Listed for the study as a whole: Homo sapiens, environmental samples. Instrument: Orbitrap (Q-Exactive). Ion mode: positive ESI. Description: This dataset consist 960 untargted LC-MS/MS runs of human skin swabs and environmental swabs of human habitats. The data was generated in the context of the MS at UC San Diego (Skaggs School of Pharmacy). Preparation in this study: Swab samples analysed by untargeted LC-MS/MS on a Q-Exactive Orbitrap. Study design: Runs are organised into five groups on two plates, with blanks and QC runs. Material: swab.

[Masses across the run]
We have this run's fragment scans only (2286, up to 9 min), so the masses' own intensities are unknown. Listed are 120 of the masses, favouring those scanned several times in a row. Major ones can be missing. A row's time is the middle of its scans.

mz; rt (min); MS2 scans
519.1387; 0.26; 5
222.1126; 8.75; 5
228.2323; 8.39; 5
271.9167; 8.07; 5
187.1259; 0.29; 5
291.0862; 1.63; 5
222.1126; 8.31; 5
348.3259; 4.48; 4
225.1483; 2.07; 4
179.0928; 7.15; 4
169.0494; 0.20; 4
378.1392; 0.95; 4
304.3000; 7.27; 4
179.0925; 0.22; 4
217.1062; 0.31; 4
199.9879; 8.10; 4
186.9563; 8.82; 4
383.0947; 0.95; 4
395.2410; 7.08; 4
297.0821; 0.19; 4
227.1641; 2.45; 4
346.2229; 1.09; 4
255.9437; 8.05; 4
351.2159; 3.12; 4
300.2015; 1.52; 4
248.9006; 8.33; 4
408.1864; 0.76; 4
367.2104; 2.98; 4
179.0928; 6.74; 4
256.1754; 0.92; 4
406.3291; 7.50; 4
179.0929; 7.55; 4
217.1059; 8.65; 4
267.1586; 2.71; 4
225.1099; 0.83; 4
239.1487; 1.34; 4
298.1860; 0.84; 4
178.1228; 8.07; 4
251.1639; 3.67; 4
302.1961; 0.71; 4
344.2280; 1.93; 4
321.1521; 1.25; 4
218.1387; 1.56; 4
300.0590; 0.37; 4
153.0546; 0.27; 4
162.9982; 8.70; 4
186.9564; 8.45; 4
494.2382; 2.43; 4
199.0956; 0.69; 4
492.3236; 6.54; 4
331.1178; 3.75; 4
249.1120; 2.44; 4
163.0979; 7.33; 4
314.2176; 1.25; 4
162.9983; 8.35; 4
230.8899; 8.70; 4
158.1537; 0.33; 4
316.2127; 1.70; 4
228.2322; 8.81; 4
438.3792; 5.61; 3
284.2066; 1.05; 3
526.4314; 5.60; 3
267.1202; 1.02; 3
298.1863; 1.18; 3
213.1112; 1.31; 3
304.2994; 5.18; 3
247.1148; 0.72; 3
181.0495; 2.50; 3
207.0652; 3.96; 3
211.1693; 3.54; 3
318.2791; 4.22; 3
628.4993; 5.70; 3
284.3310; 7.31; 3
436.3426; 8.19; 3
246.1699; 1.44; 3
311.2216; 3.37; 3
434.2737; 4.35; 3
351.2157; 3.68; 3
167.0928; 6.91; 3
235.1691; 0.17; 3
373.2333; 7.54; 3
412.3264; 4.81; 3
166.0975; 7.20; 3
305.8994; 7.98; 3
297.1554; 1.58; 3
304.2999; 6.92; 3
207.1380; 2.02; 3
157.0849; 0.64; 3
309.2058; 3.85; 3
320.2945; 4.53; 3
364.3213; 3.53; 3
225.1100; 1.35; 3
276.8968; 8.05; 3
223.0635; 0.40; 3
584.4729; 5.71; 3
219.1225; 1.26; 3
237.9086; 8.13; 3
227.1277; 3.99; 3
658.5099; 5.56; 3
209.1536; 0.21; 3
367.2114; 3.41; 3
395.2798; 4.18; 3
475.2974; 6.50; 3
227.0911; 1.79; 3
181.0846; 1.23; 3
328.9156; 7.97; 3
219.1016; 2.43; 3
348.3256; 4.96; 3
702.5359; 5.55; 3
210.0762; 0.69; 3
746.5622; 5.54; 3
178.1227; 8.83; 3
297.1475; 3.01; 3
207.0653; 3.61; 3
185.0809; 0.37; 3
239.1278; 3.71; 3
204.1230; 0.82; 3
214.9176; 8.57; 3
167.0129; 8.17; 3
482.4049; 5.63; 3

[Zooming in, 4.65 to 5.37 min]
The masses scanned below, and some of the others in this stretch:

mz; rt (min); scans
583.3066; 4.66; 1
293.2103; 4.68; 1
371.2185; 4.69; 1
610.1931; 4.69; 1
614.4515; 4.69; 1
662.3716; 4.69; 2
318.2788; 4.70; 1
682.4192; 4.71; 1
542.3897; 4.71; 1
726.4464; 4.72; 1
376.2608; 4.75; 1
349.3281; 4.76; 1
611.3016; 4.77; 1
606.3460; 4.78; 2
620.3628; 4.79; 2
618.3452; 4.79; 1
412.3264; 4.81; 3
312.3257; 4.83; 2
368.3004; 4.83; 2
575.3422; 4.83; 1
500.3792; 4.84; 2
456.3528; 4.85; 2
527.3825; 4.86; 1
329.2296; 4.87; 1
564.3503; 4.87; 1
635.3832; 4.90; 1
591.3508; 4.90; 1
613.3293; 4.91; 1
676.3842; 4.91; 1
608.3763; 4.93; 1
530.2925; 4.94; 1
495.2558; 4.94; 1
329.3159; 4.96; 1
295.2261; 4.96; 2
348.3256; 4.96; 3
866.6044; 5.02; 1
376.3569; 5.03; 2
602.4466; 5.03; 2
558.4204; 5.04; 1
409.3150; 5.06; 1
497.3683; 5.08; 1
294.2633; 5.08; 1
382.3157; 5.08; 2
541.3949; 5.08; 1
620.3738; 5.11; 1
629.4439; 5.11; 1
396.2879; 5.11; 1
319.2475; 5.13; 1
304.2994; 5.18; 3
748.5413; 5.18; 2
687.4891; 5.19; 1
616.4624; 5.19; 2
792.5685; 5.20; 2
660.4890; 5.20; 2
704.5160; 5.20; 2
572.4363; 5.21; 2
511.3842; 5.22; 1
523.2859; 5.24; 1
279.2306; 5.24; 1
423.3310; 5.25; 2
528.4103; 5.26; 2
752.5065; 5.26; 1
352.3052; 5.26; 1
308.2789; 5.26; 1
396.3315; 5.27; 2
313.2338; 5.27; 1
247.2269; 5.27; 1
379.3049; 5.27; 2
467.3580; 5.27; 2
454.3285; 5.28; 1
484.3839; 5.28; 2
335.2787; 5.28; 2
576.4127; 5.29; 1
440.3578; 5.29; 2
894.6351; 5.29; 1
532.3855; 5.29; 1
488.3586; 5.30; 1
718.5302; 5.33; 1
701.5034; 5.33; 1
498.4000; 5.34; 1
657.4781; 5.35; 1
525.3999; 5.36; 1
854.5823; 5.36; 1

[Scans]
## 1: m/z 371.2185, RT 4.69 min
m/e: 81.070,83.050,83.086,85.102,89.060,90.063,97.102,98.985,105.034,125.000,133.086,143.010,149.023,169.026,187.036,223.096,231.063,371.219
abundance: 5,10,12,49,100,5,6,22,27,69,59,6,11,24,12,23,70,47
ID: Ion C16H36O7P+, likely [M+H]+ of C16H35O7P; structure open.
Peaks: m/z 81.070 C6H9+; m/z 83.050 C5H7O+; m/z 83.086 C6H11+; m/z 85.102 C6H13+; m/z 89.060 C4H9O2+; m/z 97.102 C7H13+; m/z 98.985 H4O4P+; m/z 105.034 C7H5O+; m/z 125.000 C2H6O4P+; m/z 143.010 C2H8O5P+; m/z 169.026 C4H10O5P+; m/z 187.036 C4H12O6P+; m/z 231.063 C6H16O7P+; m/z 371.219 C16H36O7P+ (precursor)
Possible structures for C16H35O7P [M+H]+ (probability): 0.21 2-[2-(2-decoxyethoxy)ethoxy]ethyl dihydrogen phosphate, CCCCCCCCCCOCCOCCOCCOP(=O)(O)O (in silico); 0.79 something else

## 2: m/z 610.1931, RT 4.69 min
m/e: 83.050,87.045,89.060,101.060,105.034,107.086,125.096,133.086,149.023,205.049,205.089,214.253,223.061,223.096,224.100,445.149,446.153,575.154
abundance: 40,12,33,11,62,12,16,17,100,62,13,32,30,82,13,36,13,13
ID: Low-mass fragments fit 125.096 C8H13O+, 107.086 C8H11+, 101.060 C5H9O2+, 89.060 C4H9O2+, 87.045 C4H7O2+, 83.050 C5H7O+. Possible markers: 89.060 (polyethylene glycol unit). Formula candidates: C31H32NO12+, score 0.31. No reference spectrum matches.

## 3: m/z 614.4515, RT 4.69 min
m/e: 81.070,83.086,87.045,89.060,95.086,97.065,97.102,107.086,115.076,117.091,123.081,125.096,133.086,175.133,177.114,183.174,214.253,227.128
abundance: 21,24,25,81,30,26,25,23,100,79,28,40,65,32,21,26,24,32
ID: Low-mass fragments fit 125.096 C8H13O+, 123.081 C8H11O+, 117.091 C6H13O2+, 115.076 C6H11O2+, 107.086 C8H11+, 97.102 C7H13+, 97.065 C6H9O+, 95.086 C7H11+, 89.060 C4H9O2+, 87.045 C4H7O2+, 83.086 C6H11+, 81.070 C6H9+. Possible markers: 89.060 (polyethylene glycol unit). No confident formula. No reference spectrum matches.

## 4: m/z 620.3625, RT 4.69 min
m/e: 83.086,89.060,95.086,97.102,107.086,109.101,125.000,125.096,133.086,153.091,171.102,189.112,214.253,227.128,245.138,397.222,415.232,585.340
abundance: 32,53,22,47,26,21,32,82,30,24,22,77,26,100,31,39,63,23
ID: Best ion formula, uncertain: C30H54NO12+.
Peaks: m/z 83.086 C6H11+; m/z 89.060 C4H9O2+; m/z 95.086 C7H11+; m/z 97.102 C7H13+; m/z 107.086 C8H11+; m/z 109.101 C8H13+; m/z 125.096 C8H13O+; m/z 153.091 C9H13O2+; m/z 171.102 C9H15O3+; m/z 189.112 C9H17O4+; m/z 214.253 C14H32N+; m/z 227.128 C12H19O4+; m/z 245.138 C12H21O5+; m/z 397.222 C21H33O7+; m/z 415.232 C21H35O8+

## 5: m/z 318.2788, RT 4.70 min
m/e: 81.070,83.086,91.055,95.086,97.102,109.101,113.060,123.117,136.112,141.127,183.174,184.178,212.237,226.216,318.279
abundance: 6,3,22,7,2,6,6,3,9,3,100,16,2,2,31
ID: Ion C21H36NO+, likely [M]+ of C21H36NO; structure open.
Peaks: m/z 81.070 C6H9+; m/z 91.055 C7H7+; m/z 95.086 C7H11+; m/z 109.101 C8H13+; m/z 136.112 C9H14N+; m/z 183.174 C12H23O+; m/z 318.279 C21H36NO+ (precursor)
Possible structures for C21H36NO [M]+ (probability): 0.13 CCCCCCCCC(=O)CCC[N+](C)(C)Cc1ccccc1 (in silico); 0.87 something else

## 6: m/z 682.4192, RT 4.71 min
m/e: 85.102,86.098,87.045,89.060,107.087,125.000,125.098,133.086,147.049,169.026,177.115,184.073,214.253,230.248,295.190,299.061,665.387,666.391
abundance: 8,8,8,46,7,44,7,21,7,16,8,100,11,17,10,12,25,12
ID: Low-mass fragments fit 89.060 C4H9O2+, 87.045 C4H7O2+, 85.102 C6H13+. Possible markers: 89.060 (polyethylene glycol unit). No confident formula. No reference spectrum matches.

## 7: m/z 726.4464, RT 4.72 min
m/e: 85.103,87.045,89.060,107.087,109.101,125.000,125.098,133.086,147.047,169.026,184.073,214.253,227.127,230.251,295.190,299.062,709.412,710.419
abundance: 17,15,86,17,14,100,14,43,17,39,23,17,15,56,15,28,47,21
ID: Low-mass fragments fit 109.101 C8H13+, 89.060 C4H9O2+. Possible markers: 89.060 (polyethylene glycol unit). No confident formula. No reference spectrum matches.

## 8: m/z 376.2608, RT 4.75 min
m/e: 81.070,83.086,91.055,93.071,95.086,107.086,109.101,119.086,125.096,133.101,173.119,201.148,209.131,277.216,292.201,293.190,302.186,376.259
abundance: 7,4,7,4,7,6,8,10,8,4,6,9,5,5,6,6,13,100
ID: [M+H]+ of C21H33N3O3; best candidate, uncertain: CC(C)(C)C(=O)Nc1cc(NC(=O)C(C)(C)C)cc(NC(=O)C(C)(C)C)c1. A better scan would help confirm this.
Peaks: m/z 81.070 C6H9+; m/z 83.086 C6H11+; m/z 91.055 C7H7+; m/z 95.086 C7H11+; m/z 107.086 C8H11+; m/z 109.101 C8H13+; m/z 119.086 C9H11+; m/z 125.096 C8H13O+; m/z 173.119 C12H15N+•; m/z 201.148 C11H21O3+; m/z 277.216 C18H29O2+ (C3H5N3O lost); m/z 292.201 C16H26N3O2+ (C5H8O lost); m/z 302.186 C17H24N3O2+ (C4H10O lost); m/z 376.259 C21H34N3O3+ (precursor)
Possible structures for C21H33N3O3 [M+H]+ (probability): 0.51 CC(C)(C)C(=O)Nc1cc(NC(=O)C(C)(C)C)cc(NC(=O)C(C)(C)C)c1; 0.03 N-[3,5-bis(2-methylbutanoylamino)phenyl]-2-methylbutanamide, CCC(C)C(=O)Nc1cc(NC(=O)C(C)CC)cc(NC(=O)C(C)CC)c1; 0.46 something else

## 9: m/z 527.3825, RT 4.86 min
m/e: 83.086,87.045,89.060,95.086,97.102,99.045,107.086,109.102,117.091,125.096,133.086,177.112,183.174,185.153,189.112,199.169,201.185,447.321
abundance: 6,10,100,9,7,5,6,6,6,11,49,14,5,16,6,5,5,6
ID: Low-mass fragments fit 125.096 C8H13O+, 117.091 C6H13O2+, 109.102 C8H13+, 107.086 C8H11+, 99.045 C5H7O2+, 97.102 C7H13+, 95.086 C7H11+, 89.060 C4H9O2+, 87.045 C4H7O2+, 83.086 C6H11+. Possible markers: 89.060 (polyethylene glycol unit). No confident formula. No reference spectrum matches.

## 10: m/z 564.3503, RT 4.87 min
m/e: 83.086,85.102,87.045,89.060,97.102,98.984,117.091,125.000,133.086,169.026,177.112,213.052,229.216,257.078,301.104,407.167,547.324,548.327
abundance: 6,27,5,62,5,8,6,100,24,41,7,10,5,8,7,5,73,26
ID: Best ion formula, uncertain: C24H55NO11P+. Another ion of the same compound would help confirm this.
Peaks: m/z 83.086 C6H11+; m/z 85.102 C6H13+; m/z 87.045 C4H7O2+; m/z 89.060 C4H9O2+; m/z 97.102 C7H13+; m/z 98.984 H4O4P+; m/z 117.091 C6H13O2+; m/z 125.000 C2H6O4P+; m/z 169.026 C4H10O5P+; m/z 177.112 C8H17O4+; m/z 213.052 C6H14O6P+; m/z 229.216 C14H29O2+; m/z 257.078 C8H18O7P+; m/z 301.104 C10H22O8P+; m/z 407.167 C14H32O11P+; m/z 547.324 C24H52O11P+ (NH3 lost)

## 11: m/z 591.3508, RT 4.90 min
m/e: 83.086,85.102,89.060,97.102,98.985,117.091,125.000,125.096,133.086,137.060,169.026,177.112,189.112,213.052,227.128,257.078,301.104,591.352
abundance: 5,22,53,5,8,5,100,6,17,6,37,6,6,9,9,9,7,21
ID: Ion C26H56O12P+, likely [M+H]+ of C26H55O12P; structure open.
Peaks: m/z 83.086 C6H11+; m/z 85.102 C6H13+; m/z 89.060 C4H9O2+; m/z 97.102 C7H13+; m/z 98.985 H4O4P+; m/z 117.091 C6H13O2+; m/z 125.000 C2H6O4P+; m/z 125.096 C8H13O+; m/z 137.060 C8H9O2+; m/z 169.026 C4H10O5P+; m/z 177.112 C8H17O4+; m/z 189.112 C9H17O4+; m/z 213.052 C6H14O6P+; m/z 227.128 C12H19O4+; m/z 257.078 C8H18O7P+; m/z 301.104 C10H22O8P+; m/z 591.352 C26H56O12P+ (precursor)
Possible structures for C26H55O12P [M+H]+ (probability): 0.17 CCCCCCCCCCOCCOCCOCCOCCOCCOCCOCCOCCOP(=O)(O)O (in silico); 0.83 something else

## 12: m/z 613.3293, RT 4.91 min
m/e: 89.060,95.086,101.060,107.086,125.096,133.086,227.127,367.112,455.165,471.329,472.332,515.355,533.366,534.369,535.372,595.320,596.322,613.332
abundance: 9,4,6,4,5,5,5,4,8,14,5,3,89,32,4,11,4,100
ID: Best ion formula, uncertain: C26H55NaO12P+. Another ion of the same compound would help confirm this.
Peaks: m/z 89.060 C4H9O2+; m/z 95.086 C7H11+; m/z 101.060 C5H9O2+; m/z 107.086 C8H11+; m/z 125.096 C8H13O+; m/z 227.127 C12H19O4+; m/z 367.112 C12H25NaO9P+; m/z 455.165 C16H33NaO11P+; m/z 471.329 C24H48NaO7+; m/z 533.366 C26H54NaO9+ (HPO3 lost); m/z 595.320 C26H53NaO11P+ (H2O lost); m/z 613.332 C26H55NaO12P+ (precursor)

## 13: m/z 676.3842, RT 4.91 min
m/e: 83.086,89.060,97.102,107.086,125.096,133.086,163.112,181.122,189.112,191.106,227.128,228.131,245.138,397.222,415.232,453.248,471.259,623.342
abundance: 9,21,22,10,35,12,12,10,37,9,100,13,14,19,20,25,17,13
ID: Low-mass fragments fit 125.096 C8H13O+, 107.086 C8H11+, 97.102 C7H13+, 89.060 C4H9O2+, 83.086 C6H11+. Possible markers: 89.060 (polyethylene glycol unit). No confident formula. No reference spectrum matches.

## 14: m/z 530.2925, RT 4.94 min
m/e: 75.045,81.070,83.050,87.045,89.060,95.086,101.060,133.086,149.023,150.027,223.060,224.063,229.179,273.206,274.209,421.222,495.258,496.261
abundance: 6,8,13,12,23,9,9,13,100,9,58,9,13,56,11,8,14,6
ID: Precursor loses H2O + NH3 to 495.258. Low-mass fragments fit 101.060 C5H9O2+, 95.086 C7H11+, 89.060 C4H9O2+, 87.045 C4H7O2+, 83.050 C5H7O+, 81.070 C6H9+, 75.045 C3H7O2+. Possible markers: 89.060 (polyethylene glycol unit). No confident formula. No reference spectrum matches.

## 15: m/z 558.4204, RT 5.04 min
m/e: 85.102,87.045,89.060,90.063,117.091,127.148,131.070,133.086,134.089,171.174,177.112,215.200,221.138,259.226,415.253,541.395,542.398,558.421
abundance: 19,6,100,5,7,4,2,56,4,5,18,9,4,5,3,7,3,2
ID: [M+NH4]+ of C27H56O10; best candidate, uncertain: CCCCCCCCCOCCOCCOCCOCCOCCOCCOCCOCCOCCO.
Peaks: m/z 85.102 C6H13+; m/z 87.045 C4H7O2+; m/z 89.060 C4H9O2+; m/z 117.091 C6H13O2+; m/z 171.174 C11H23O+; m/z 177.112 C8H17O4+; m/z 215.200 C13H27O2+; m/z 221.138 C10H21O5+; m/z 259.226 C15H31O3+; m/z 541.395 C27H57O10+ (NH3 lost); m/z 558.421 C27H60NO10+ (precursor)
Possible structures for C27H56O10 [M+NH4]+ (probability): 0.70 CCCCCCCCCOCCOCCOCCOCCOCCOCCOCCOCCOCCO; 0.30 something else

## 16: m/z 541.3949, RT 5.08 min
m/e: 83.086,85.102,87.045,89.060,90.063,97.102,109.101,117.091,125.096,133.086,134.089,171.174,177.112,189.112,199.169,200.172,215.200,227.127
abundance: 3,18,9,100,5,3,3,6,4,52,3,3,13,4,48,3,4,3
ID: Elutes with scan 15, and together they fit one molecule, C27H56O10, as [M+NH4]+ there and [M+H]+ here. So this ion is probably C27H57O10+.
Peaks: m/z 85.102 C6H13+; m/z 87.045 C4H7O2+; m/z 89.060 C4H9O2+; m/z 117.091 C6H13O2+; m/z 125.096 C8H13O+; m/z 177.112 C8H17O4+; m/z 199.169 C12H23O2+

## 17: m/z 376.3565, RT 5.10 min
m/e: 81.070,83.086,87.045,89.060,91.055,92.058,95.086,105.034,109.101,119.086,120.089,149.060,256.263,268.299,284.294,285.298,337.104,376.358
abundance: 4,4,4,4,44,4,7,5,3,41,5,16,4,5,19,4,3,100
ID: The ion is C25H46NO+.
Peaks: m/z 81.070 C6H9+; m/z 83.086 C6H11+; m/z 91.055 C7H7+; m/z 95.086 C7H11+; m/z 105.034 C7H5O+; m/z 109.101 C8H13+; m/z 119.086 C9H11+; m/z 256.263 C16H34NO+; m/z 268.299 C18H38N+; m/z 284.294 C18H38NO+ (C7H8 lost); m/z 376.358 C25H46NO+ (precursor)

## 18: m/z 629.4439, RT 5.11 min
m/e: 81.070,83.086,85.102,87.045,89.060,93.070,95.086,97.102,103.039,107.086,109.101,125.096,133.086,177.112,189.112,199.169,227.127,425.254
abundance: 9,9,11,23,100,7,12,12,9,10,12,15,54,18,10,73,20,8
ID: Ion C31H65O12+, likely [M+H]+ of C31H64O12; structure open. Likely class: Organooxygen compounds.
Peaks: m/z 81.070 C6H9+; m/z 83.086 C6H11+; m/z 85.102 C6H13+; m/z 87.045 C4H7O2+; m/z 89.060 C4H9O2+; m/z 93.070 C7H9+; m/z 95.086 C7H11+; m/z 97.102 C7H13+; m/z 103.039 C4H7O3+; m/z 107.086 C8H11+; m/z 109.101 C8H13+; m/z 125.096 C8H13O+; m/z 177.112 C8H17O4+; m/z 189.112 C9H17O4+; m/z 199.169 C12H23O2+; m/z 227.127 C12H19O4+
Possible structures for C31H64O12 [M+H]+ (probability): 0.35 CCCCCCCCCOCCOCCOCCOCCOCCOCCOCCOCCOCCOCCOCCO; 0.65 something else

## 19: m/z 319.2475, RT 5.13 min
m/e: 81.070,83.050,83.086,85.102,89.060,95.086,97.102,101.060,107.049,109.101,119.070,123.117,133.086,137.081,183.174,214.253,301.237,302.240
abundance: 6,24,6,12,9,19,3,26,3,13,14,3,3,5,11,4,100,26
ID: Ion C17H35O5+, likely [M+H]+ of C17H34O5; structure open.
Peaks: m/z 81.070 C6H9+; m/z 83.050 C5H7O+; m/z 83.086 C6H11+; m/z 85.102 C6H13+; m/z 95.086 C7H11+; m/z 101.060 C5H9O2+; m/z 109.101 C8H13+; m/z 119.070 C5H11O3+; m/z 137.081 C5H13O4+; m/z 183.174 C12H23O+; m/z 301.237 C17H33O4+ (H2O lost)
Possible structures for C17H34O5 [M+H]+ (probability): 0.33 [3-hydroxy-2,2-bis(hydroxymethyl)propyl] dodecanoate, CCCCCCCCCCCC(=O)OCC(CO)(CO)CO; 0.67 something else

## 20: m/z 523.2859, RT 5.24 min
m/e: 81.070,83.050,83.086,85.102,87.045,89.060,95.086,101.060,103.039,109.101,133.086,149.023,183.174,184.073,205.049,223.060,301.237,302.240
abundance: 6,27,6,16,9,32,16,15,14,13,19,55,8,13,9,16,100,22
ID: Low-mass fragments fit 109.101 C8H13+, 103.039 C4H7O3+, 101.060 C5H9O2+, 95.086 C7H11+, 89.060 C4H9O2+, 87.045 C4H7O2+, 85.102 C6H13+, 83.086 C6H11+, 83.050 C5H7O+, 81.070 C6H9+. Possible markers: 89.060 (polyethylene glycol unit). No confident formula. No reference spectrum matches.

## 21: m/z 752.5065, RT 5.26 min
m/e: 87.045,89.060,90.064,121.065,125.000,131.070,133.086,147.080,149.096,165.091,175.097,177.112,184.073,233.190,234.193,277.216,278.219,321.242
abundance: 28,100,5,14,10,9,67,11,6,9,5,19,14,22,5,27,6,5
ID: Low-mass fragments fit 149.096 C10H13O+, 131.070 C6H11O3+, 121.065 C8H9O+, 89.060 C4H9O2+, 87.045 C4H7O2+. Possible markers: 89.060 (polyethylene glycol unit). No confident formula. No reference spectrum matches.

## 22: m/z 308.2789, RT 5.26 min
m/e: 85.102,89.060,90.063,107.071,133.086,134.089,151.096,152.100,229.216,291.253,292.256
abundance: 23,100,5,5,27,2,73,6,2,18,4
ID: Tentatively 2-[2-(2-decoxyethoxy)ethoxy]ethanol, CCCCCCCCCCOCCOCCOCCO or a related isomer (C16H34O4, [M+NH4]+).
Peaks: m/z 85.102 C6H13+; m/z 107.071 C4H11O3+; m/z 151.096 C6H15O4+; m/z 291.253 C16H35O4+ (NH3 lost)

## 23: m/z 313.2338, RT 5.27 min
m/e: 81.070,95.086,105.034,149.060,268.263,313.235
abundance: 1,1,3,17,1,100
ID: Appears at about the same time as scan 22, and the two masses fit one molecule, C16H34O4, as [M+NH4]+ there and [M+Na]+ here. So this ion is probably C16H34NaO4+.

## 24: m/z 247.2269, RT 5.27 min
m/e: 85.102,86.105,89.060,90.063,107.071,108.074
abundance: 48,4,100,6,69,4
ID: Tentatively 2-(2-decoxyethoxy)ethanol, CCCCCCCCCCOCCOCCO or a related isomer (C14H30O3, [M+H]+).
Peaks: m/z 85.102 C6H13+; m/z 107.071 C4H11O3+

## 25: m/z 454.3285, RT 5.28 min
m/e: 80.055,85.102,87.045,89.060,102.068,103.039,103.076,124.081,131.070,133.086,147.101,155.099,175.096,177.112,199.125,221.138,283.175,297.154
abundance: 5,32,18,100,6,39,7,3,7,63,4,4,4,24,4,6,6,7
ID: Formula candidates: C22H49NO6P+, score 0.62. Top candidate: [M+H]+ of C22H48NO6P. If C22H49NO6P+: assigned product ions: 147.101 C7H15O3+, 131.070 C6H11O3+, 103.076 C5H11O2+, 103.039 C4H7O3+, 87.045 C4H7O2+, 85.102 C6H13+. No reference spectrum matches.

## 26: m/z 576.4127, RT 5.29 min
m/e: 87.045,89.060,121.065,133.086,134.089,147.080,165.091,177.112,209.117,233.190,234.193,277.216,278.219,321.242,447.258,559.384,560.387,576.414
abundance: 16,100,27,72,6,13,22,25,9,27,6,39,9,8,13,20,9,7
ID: [M+NH4]+ of C30H54O9; best candidate, uncertain: Anapoe-X-114, CC(C)(C)CC(C)(C)c1ccc(OCCOCCOCCOCCOCCOCCOCCOCCO)cc1.
Peaks: m/z 87.045 C4H7O2+; m/z 89.060 C4H9O2+; m/z 121.065 C8H9O+; m/z 147.080 C10H11O+; m/z 165.091 C10H13O2+; m/z 177.112 C8H17O4+; m/z 209.117 C12H17O3+; m/z 233.190 C16H25O+; m/z 277.216 C18H29O2+; m/z 447.258 C22H39O9+; m/z 559.384 C30H55O9+ (NH3 lost); m/z 576.414 C30H58NO9+ (precursor)
Possible structures for C30H54O9 [M+NH4]+ (probability): 0.52 Anapoe-X-114, CC(C)(C)CC(C)(C)c1ccc(OCCOCCOCCOCCOCCOCCOCCOCCO)cc1; 0.11 CCCCCCCCc1ccc(OCCOCCOCCOCCOCCOCCOCCOCCO)cc1; 0.37 something else

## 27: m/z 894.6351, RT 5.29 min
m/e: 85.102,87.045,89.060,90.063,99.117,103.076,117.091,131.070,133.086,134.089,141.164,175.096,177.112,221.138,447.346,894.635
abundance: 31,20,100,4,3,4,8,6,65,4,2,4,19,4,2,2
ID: Likely CCCCCCCCCCCOCCOCCOCCOCCOCCOCCOCCOCCOCCOCCOCCOCCOCCOCCOCCOCCO or a close isomer (C43H88O17, [M+NH4]+).
Peaks: m/z 85.102 C6H13+; m/z 87.045 C4H7O2+; m/z 89.060 C4H9O2+; m/z 117.091 C6H13O2+; m/z 131.070 C6H11O3+; m/z 177.112 C8H17O4+; m/z 894.635 C43H92NO17+ (precursor)

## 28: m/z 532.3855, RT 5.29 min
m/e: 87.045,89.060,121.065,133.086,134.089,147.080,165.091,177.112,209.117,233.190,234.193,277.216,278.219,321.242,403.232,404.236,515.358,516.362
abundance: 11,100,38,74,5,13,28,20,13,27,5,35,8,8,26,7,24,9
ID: Likely CC(C)(C)CC(C)(C)c1ccc(OCCOCCOCCOCCOCCOCCOCCO)cc1 (C28H50O8, [M+NH4]+).
Peaks: m/z 87.045 C4H7O2+; m/z 121.065 C8H9O+; m/z 147.080 C10H11O+; m/z 165.091 C10H13O2+; m/z 209.117 C12H17O3+; m/z 233.190 C16H25O+ (*CCOc1ccc(C(C)(C)CC(C)(C)C)cc1); m/z 277.216 C18H29O2+ (*CCOCCOc1ccc(C(C)(C)CC(C)(C)C)cc1); m/z 403.232 C20H35O8+ (*c1ccc(OCCOCCOCCOCCOCCOCCOCCO)cc1); m/z 515.358 C28H51O8+ (NH3 lost)
Possible structures for C28H50O8 [M+NH4]+ (probability): 0.77 CC(C)(C)CC(C)(C)c1ccc(OCCOCCOCCOCCOCCOCCOCCO)cc1; 0.23 something else

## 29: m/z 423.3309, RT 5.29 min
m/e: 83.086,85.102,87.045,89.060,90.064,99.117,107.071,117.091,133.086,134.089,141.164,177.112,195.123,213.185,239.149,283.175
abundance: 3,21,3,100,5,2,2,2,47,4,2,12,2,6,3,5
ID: Tentatively CCCCCCCCCCOCCOCCOCCOCCOCCOCCO or a related isomer (C22H46O7, [M+H]+).
Peaks: m/z 85.102 C6H13+; m/z 89.060 C4H9O2+; m/z 177.112 C8H17O4+; m/z 213.185 C13H25O2+; m/z 283.175 C12H27O7+

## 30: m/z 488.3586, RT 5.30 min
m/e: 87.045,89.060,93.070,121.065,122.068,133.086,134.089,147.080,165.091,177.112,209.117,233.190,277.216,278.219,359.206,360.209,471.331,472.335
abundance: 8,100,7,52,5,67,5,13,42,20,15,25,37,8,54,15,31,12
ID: [M+NH4]+ of C26H46O7; best candidate, uncertain: CC(C)(C)CC(C)(C)c1ccc(OCCOCCOCCOCCOCCOCCO)cc1.
Peaks: m/z 87.045 C4H7O2+; m/z 93.070 C7H9+; m/z 121.065 C8H9O+; m/z 147.080 C10H11O+; m/z 165.091 C10H13O2+; m/z 209.117 C12H17O3+; m/z 233.190 C16H25O+; m/z 359.206 C18H31O7+; m/z 471.331 C26H47O7+ (NH3 lost)
Possible structures for C26H46O7 [M+NH4]+ (probability): 0.62 CC(C)(C)CC(C)(C)c1ccc(OCCOCCOCCOCCOCCOCCO)cc1; 0.38 something else

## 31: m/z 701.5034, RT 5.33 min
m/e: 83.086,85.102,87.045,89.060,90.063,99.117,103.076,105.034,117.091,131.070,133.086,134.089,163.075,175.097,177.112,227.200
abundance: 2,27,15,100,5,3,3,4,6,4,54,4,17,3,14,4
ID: The ion is C35H73O13+. Likely class: Organooxygen compounds.
Peaks: m/z 85.102 C6H13+; m/z 87.045 C4H7O2+; m/z 89.060 C4H9O2+; m/z 117.091 C6H13O2+; m/z 131.070 C6H11O3+; m/z 163.075 C10H11O2+; m/z 177.112 C8H17O4+

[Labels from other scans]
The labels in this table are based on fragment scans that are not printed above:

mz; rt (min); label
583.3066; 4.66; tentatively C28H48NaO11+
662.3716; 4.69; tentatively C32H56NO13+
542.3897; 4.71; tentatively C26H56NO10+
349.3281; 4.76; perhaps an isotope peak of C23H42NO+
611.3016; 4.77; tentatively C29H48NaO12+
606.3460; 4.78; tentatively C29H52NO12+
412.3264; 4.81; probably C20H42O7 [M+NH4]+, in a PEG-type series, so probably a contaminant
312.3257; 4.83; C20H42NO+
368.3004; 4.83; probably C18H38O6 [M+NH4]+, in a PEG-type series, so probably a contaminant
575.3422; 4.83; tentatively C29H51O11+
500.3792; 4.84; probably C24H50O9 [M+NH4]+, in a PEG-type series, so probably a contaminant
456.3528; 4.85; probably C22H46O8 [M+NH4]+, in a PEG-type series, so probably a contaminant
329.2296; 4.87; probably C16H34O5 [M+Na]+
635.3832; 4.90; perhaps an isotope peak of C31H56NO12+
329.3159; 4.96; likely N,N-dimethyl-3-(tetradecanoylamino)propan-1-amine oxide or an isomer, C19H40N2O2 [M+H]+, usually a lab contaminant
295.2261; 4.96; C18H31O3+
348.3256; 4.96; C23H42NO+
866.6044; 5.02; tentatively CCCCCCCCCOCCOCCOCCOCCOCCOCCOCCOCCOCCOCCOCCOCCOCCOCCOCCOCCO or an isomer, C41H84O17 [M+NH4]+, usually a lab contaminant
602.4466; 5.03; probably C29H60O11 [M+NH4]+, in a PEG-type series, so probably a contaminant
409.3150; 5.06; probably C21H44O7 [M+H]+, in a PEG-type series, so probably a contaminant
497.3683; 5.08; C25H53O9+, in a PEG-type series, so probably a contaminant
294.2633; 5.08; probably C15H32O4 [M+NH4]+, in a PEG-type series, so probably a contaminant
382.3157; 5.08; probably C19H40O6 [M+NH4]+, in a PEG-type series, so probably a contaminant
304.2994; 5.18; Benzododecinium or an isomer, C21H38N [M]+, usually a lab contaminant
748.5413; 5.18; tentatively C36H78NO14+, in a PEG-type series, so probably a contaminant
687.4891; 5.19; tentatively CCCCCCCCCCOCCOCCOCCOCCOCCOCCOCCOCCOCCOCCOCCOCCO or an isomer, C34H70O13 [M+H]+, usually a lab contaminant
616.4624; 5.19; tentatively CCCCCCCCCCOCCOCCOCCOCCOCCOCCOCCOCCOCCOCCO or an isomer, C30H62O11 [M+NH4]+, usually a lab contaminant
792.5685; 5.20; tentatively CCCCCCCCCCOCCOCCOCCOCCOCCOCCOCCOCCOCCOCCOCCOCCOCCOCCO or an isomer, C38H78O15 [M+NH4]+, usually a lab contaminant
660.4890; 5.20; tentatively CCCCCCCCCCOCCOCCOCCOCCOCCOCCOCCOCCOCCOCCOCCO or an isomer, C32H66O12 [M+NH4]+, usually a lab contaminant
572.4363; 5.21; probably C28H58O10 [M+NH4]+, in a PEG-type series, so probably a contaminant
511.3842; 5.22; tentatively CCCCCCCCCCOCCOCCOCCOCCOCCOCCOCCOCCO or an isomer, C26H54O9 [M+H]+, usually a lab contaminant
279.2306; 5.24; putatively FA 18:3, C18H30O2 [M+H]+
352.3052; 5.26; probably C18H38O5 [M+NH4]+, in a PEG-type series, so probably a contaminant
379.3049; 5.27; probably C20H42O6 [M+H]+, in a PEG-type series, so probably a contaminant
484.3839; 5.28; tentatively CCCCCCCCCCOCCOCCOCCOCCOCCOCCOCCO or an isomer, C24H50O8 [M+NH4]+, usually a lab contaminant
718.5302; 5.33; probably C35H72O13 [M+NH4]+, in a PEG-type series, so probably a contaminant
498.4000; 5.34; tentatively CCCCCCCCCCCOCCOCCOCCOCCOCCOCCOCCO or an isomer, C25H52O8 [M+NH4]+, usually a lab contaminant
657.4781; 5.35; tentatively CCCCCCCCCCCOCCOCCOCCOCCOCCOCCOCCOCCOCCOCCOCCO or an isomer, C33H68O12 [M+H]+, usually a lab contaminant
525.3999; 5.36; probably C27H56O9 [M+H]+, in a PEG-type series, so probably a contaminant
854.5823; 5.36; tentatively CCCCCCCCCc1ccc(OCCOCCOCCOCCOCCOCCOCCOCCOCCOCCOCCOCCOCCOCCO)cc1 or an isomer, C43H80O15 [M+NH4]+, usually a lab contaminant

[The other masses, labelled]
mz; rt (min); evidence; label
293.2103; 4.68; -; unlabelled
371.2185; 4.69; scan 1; probably C16H35O7P [M+H]+, in a PEG-type series, so probably a contaminant
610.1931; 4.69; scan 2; unlabelled
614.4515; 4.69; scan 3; unlabelled
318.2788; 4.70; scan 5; probably C21H36NO [M]+
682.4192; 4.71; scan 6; unlabelled
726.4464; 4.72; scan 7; unlabelled
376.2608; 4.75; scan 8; tentatively CC(C)(C)C(=O)Nc1cc(NC(=O)C(C)(C)C)cc(NC(=O)C(C)(C)C)c1, C21H33N3O3 [M+H]+, usually a lab contaminant
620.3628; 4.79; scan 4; tentatively C30H54NO12+
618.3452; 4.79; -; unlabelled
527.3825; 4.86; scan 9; unlabelled
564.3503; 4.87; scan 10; tentatively C24H55NO11P+, in a PEG-type series, so probably a contaminant
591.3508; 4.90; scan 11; probably C26H55O12P [M+H]+, in a PEG-type series, so probably a contaminant
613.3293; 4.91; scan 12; tentatively C26H55NaO12P+
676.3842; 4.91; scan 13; unlabelled
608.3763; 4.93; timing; probably [M+NH4]+ of the molecule that gives 591.3508 (C26H55O12P), in a PEG-type series, so probably a contaminant
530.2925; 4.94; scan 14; unlabelled
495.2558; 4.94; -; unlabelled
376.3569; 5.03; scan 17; C25H46NO+
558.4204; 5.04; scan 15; tentatively CCCCCCCCCOCCOCCOCCOCCOCCOCCOCCOCCOCCO, C27H56O10 [M+NH4]+, usually a lab contaminant
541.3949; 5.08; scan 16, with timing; probably [M+H]+ of the molecule that gives 558.4204 (tentatively CCCCCCCCCOCCOCCOCCOCCOCCOCCOCCOCCOCCO), usually a lab contaminant
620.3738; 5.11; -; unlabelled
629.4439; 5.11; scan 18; probably C31H64O12 [M+H]+, in a PEG-type series, so probably a contaminant
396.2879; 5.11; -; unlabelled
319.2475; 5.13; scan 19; probably C17H34O5 [M+H]+
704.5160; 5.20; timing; probably [M+NH4]+ of the molecule that gives 687.4891 (C34H70O13), usually a lab contaminant
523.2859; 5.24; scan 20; unlabelled
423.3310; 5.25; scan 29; tentatively CCCCCCCCCCOCCOCCOCCOCCOCCOCCO or an isomer, C22H46O7 [M+H]+, usually a lab contaminant
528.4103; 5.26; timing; probably [M+NH4]+ of the molecule that gives 511.3842 (tentatively CCCCCCCCCCOCCOCCOCCOCCOCCOCCOCCOCCO or an isomer), usually a lab contaminant
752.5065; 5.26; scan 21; unlabelled
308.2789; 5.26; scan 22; tentatively 2-[2-(2-decoxyethoxy)ethoxy]ethanol or an isomer, C16H34O4 [M+NH4]+, usually a lab contaminant
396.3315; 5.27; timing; probably [M+NH4]+ of the molecule that gives 379.3049 (C20H42O6), in a PEG-type series, so probably a contaminant
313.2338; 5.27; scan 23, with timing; probably [M+Na]+ of the molecule that gives 308.2789 (tentatively 2-[2-(2-decoxyethoxy)ethoxy]ethanol or an isomer), usually a lab contaminant
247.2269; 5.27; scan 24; tentatively 2-(2-decoxyethoxy)ethanol or an isomer, C14H30O3 [M+H]+, usually a lab contaminant
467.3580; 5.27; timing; probably [M+H]+ of the molecule that gives 484.3839 (tentatively CCCCCCCCCCOCCOCCOCCOCCOCCOCCOCCO or an isomer), usually a lab contaminant
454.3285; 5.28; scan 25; unlabelled
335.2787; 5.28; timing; probably [M+H]+ of the molecule that gives 352.3052 (C18H38O5), in a PEG-type series, so probably a contaminant
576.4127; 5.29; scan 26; tentatively Anapoe-X-114, C30H54O9 [M+NH4]+, usually a lab contaminant
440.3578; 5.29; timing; probably [M+NH4]+ of the molecule that gives 423.3310 (tentatively CCCCCCCCCCOCCOCCOCCOCCOCCOCCO or an isomer), usually a lab contaminant
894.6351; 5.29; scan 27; likely CCCCCCCCCCCOCCOCCOCCOCCOCCOCCOCCOCCOCCOCCOCCOCCOCCOCCOCCOCCO or an isomer, C43H88O17 [M+NH4]+, usually a lab contaminant
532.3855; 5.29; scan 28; likely CC(C)(C)CC(C)(C)c1ccc(OCCOCCOCCOCCOCCOCCOCCO)cc1, C28H50O8 [M+NH4]+, usually a lab contaminant
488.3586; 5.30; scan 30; tentatively CC(C)(C)CC(C)(C)c1ccc(OCCOCCOCCOCCOCCOCCO)cc1, C26H46O7 [M+NH4]+, usually a lab contaminant
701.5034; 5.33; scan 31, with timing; probably [M+H]+ of the molecule that gives 718.5302 (C35H72O13), in a PEG-type series, so probably a contaminant

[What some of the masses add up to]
- At 4.90 min, 2 masses probably come from one molecule, C26H55O12P, in a PEG-type series, so probably a contaminant: 591.3508 [M+H]+ and 608.3763 [M+NH4]+.
- At 5.04 min, 2 masses probably come from one molecule, tentatively CCCCCCCCCOCCOCCOCCOCCOCCOCCOCCOCCOCCO (C27H56O10), usually a lab contaminant: 558.4204 [M+NH4]+ and 541.3949 [M+H]+.
- At 5.19 min, 2 masses probably come from one molecule, tentatively CCCCCCCCCCOCCOCCOCCOCCOCCOCCOCCOCCOCCOCCOCCOCCO or an isomer (C34H70O13), usually a lab contaminant: 687.4891 [M+H]+ and 704.5160 [M+NH4]+.
- At 5.22 min, 2 masses probably come from one molecule, tentatively CCCCCCCCCCOCCOCCOCCOCCOCCOCCOCCOCCO or an isomer (C26H54O9), usually a lab contaminant: 511.3842 [M+H]+ and 528.4103 [M+NH4]+.
- At 5.25 min, 2 masses probably come from one molecule, tentatively CCCCCCCCCCOCCOCCOCCOCCOCCOCCO or an isomer (C22H46O7), usually a lab contaminant: 423.3310 [M+H]+ and 440.3578 [M+NH4]+.
- At 5.26 min, 2 masses probably come from one molecule, C18H38O5, in a PEG-type series, so probably a contaminant: 352.3052 [M+NH4]+ and 335.2787 [M+H]+.
- At 5.26 min, 2 masses probably come from one molecule, tentatively 2-[2-(2-decoxyethoxy)ethoxy]ethanol or an isomer (C16H34O4), usually a lab contaminant: 308.2789 [M+NH4]+ and 313.2338 [M+Na]+.
- At 5.27 min, 2 masses probably come from one molecule, C20H42O6, in a PEG-type series, so probably a contaminant: 379.3049 [M+H]+ and 396.3315 [M+NH4]+.
- At 5.28 min, 2 masses probably come from one molecule, tentatively CCCCCCCCCCOCCOCCOCCOCCOCCOCCOCCO or an isomer (C24H50O8), usually a lab contaminant: 484.3839 [M+NH4]+ and 467.3580 [M+H]+.
- At 5.33 min, 2 masses probably come from one molecule, C35H72O13, in a PEG-type series, so probably a contaminant: 718.5302 [M+NH4]+ and 701.5034 [M+H]+.